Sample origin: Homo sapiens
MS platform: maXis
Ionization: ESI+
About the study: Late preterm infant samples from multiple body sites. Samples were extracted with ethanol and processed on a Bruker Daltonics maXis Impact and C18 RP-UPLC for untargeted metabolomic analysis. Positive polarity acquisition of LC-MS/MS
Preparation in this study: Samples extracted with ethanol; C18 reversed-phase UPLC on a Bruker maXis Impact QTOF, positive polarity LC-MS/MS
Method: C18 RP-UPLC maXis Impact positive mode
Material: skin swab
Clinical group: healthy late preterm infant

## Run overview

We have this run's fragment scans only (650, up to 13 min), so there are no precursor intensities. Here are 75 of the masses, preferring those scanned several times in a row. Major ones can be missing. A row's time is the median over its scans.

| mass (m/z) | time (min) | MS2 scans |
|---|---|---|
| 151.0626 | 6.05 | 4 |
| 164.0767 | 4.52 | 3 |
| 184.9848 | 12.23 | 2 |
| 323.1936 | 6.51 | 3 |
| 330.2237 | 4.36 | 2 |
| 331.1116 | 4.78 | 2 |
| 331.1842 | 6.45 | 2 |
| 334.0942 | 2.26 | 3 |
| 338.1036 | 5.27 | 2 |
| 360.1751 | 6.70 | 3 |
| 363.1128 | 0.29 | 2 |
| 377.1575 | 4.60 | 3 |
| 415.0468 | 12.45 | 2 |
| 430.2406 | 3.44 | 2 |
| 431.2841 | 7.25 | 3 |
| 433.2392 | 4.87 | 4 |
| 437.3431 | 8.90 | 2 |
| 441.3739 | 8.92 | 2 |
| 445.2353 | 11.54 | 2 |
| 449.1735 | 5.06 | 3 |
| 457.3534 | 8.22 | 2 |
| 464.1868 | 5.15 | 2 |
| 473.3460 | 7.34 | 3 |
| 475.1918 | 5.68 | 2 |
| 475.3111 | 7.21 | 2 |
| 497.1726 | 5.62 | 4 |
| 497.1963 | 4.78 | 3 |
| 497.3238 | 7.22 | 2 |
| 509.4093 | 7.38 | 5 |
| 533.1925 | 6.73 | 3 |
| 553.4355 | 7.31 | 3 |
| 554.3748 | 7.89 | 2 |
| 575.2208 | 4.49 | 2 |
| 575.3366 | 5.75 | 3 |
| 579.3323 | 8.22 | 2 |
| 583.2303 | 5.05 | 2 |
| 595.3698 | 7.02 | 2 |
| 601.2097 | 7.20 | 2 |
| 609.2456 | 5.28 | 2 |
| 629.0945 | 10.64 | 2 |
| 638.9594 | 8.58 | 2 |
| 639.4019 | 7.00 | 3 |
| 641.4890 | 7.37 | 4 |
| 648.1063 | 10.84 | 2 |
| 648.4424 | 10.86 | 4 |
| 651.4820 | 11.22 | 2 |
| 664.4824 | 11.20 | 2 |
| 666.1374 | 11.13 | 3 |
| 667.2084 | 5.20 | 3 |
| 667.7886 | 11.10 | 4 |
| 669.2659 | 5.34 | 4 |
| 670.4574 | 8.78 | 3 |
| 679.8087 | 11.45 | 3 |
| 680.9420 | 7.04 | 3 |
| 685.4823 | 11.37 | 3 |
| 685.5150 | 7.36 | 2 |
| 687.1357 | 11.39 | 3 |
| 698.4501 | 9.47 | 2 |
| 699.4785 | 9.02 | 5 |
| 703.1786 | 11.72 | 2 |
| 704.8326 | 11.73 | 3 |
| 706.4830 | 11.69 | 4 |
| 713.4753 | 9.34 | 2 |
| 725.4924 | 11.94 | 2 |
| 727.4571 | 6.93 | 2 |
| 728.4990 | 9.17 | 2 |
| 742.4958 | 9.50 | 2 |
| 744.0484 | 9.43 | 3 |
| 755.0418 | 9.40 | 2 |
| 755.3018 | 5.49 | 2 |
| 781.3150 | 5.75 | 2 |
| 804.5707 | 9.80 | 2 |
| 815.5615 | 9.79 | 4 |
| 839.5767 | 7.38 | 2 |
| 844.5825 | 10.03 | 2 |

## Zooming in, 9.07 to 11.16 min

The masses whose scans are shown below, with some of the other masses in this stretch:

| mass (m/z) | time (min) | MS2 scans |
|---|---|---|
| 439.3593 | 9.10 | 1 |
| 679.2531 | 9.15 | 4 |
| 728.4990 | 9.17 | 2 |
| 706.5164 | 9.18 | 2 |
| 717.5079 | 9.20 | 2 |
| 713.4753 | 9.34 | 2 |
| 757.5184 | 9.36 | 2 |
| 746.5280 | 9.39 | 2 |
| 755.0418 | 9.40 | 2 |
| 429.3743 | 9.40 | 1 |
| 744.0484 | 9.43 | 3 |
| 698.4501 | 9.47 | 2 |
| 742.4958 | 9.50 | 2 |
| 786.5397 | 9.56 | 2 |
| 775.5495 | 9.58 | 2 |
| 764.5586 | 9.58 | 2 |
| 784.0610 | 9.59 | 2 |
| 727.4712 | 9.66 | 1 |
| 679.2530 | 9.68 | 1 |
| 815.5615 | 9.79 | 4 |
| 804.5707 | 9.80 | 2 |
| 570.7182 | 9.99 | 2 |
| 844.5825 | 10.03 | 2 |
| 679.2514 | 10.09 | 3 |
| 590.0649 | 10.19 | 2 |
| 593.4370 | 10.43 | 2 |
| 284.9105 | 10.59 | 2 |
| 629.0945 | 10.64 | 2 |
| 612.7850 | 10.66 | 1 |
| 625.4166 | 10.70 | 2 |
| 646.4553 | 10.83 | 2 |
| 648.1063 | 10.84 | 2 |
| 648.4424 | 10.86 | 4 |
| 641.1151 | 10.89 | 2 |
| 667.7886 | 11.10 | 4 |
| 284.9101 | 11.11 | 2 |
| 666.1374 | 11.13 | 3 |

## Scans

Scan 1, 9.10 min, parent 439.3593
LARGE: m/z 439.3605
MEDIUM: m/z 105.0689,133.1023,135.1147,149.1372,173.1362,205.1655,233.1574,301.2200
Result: Composition C30H47O2+; not identified further. This scan alone may not settle the call.

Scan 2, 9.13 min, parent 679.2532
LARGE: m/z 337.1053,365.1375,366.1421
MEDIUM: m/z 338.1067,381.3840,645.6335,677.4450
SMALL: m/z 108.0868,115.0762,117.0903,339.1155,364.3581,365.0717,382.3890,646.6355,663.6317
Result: Formula: undetermined. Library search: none.

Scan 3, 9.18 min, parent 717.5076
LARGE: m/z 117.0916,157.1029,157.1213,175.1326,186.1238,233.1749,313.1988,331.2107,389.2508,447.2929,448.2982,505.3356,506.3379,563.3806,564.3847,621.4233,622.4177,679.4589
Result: Formula candidates: C46H69O6+ 0.16. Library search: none.

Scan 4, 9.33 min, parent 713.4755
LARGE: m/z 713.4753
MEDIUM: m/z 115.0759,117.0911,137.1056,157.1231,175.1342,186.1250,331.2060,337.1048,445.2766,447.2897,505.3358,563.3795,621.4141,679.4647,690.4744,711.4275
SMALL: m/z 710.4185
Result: Formula: undetermined. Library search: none.

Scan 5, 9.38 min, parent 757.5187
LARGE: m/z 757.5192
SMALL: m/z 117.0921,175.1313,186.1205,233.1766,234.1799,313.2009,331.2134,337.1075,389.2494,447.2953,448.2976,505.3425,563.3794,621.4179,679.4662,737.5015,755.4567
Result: Best ion formula, uncertain: C42H75N2NaO6P+. This ion alone may not settle the call. Confidence 0.78.
Assigned peaks:
757.5192 C42H75N2NaO6P+ (precursor)
175.1313 C9H19O3+
117.0921 C6H13O2+

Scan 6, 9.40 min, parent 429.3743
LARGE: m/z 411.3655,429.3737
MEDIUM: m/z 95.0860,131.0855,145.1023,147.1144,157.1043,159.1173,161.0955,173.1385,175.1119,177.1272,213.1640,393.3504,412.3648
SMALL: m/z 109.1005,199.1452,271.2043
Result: Likely formula C29H48O2 ([M+H]+, ion C29H49O2+). Confidence 0.84.
Assigned peaks:
429.3737 C29H49O2+ (precursor)
411.3655 C29H47O+ (H2O lost)
393.3504 C29H45+ (2 H2O lost)
271.2043 C19H27O+
213.1640 C16H21+
177.1272 C12H17O+
175.1119 C12H15O+
161.0955 C11H13O+
159.1173 C12H15+
145.1023 C11H13+
131.0855 C10H11+
109.1005 C8H13+
95.0860 C7H11+
Ranked candidates for C29H48O2 [M+H]+:
CCC(CCC(C)C1CCC2C3C(=O)C=C4CC(O)CCC4(C)C3CCC12C)C(C)C, p=23%
6alpha-hydroxystigmast-4-en-3-one, CCC(CCC(C)C1CCC2C3CC(O)C4=CC(=O)CCC4(C)C3CCC12C)C(C)C, p=10%
CCC(CCC(C)C1CCC2C3C(C=O)=C4CC(O)CCC4(C)C3CCC12C)C(C)C, p=5%
none of these, p=62%

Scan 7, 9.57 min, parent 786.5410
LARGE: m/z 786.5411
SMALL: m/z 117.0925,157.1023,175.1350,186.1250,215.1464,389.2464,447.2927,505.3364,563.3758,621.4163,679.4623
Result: Probably PC O-36:6, C44H78NO7P, as [M+Na]+. This ion alone may not settle the call. Confidence 0.73.
Assigned peaks:
786.5411 C44H78NNaO7P+ (precursor)
186.1250 C11H17NNa+
175.1350 C9H19O3+
157.1023 C12H13+
117.0925 C6H13O2+

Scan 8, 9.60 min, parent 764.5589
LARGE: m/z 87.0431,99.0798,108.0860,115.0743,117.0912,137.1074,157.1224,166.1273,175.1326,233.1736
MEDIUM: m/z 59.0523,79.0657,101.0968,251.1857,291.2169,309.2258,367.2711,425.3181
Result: Elutes with scan 7, and the two masses fit one molecule, C44H78NO7P, as [M+Na]+ there and [M+H]+ here. The ion is then C44H79NO7P+.
Assigned peaks:
425.3181 C25H46O3P+
233.1736 C12H25O4+
175.1326 C9H19O3+
157.1224 C9H17O2+
117.0912 C6H13O2+
115.0743 C6H11O2+
101.0968 C6H13O+
99.0798 C6H11O+
87.0431 C4H7O2+

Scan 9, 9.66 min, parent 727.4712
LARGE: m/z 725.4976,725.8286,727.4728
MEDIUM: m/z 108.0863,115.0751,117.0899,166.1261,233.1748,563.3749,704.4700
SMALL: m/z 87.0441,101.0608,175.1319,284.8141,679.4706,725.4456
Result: Precursor loses CH4S to 679.4706. Small ions: 87.0441 C4H7O2+. Formula: undetermined. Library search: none.

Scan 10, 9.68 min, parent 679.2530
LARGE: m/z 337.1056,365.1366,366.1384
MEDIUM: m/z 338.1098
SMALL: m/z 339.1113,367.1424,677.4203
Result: Formula candidates: C40H39O10+ 0.12. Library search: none.

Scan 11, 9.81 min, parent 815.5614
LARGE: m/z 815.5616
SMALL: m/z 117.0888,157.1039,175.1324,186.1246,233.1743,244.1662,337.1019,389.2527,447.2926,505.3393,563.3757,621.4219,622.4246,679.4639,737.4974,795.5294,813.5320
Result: Best ion formula, uncertain: C46H81NaO8P+. This ion alone may not settle the call. Confidence 0.71.
Assigned peaks:
815.5616 C46H81NaO8P+ (precursor)
233.1743 C12H25O4+
175.1324 C9H19O3+

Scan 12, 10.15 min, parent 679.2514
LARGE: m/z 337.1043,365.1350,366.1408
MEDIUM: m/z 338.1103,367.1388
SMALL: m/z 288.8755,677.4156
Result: Formula candidates: C40H39O10+ 0.20; C38H40NaO10+ 0.13; C29H43O18+ 0.09. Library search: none.

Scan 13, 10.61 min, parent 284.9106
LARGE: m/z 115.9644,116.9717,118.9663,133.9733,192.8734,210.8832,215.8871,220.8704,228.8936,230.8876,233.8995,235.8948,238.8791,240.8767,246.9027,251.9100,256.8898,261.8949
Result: Likely inorganic or metal-containing ion. Confidence 0.80.

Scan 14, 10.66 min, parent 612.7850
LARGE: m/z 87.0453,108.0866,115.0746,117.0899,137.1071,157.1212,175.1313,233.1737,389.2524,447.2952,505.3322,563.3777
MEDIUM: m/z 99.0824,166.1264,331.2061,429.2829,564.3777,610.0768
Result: Small ions: 99.0824 C6H11O+, 87.0453 C4H7O2+. Formula: undetermined. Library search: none.

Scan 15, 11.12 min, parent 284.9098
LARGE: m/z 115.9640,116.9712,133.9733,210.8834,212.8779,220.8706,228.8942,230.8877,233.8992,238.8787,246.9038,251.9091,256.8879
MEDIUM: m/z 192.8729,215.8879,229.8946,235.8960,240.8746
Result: Likely inorganic or metal-containing ion. Confidence 0.80.

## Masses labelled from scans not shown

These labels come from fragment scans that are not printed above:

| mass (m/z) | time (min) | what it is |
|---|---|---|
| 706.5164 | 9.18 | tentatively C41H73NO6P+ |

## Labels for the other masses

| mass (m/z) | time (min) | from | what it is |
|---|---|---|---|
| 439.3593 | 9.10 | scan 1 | probably C30H47O2+ |
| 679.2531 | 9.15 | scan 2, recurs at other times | unknown (perhaps background, or a peak's tail) |
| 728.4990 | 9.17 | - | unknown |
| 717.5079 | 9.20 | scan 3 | unknown |
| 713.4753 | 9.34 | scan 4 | unknown |
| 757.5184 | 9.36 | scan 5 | tentatively C42H75N2NaO6P+ |
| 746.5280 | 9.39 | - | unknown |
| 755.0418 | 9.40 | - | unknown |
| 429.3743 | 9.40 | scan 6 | probably C29H48O2 [M+H]+ |
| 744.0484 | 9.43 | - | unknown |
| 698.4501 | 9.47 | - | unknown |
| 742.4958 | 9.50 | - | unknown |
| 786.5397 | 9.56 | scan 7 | likely PC O-36:6, C44H78NO7P [M+Na]+ |
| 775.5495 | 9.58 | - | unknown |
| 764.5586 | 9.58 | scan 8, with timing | probably [M+H]+ of the molecule that gives 786.5397 (likely PC O-36:6) |
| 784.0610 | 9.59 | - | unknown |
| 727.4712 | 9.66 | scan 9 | unknown |
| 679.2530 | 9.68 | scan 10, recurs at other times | unknown (perhaps background, or a peak's tail) |
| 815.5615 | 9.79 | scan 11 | tentatively C46H81NaO8P+ |
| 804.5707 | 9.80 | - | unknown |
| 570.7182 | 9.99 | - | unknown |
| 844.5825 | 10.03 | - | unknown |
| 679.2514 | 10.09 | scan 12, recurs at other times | unknown (perhaps background, or a peak's tail) |
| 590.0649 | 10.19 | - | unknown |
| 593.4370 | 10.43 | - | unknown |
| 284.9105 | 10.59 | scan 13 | probably an inorganic or metal-containing ion |
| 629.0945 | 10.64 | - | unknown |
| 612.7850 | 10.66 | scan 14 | unknown |
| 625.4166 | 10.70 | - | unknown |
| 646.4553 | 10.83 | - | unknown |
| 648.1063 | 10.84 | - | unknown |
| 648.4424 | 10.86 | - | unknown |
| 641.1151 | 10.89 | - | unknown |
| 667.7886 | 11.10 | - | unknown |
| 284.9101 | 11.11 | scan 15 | probably an inorganic or metal-containing ion |
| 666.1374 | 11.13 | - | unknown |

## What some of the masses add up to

- At 9.56 min, 2 masses probably come from one molecule, likely PC O-36:6 (C44H78NO7P): 786.5397 [M+Na]+ and 764.5586 [M+H]+.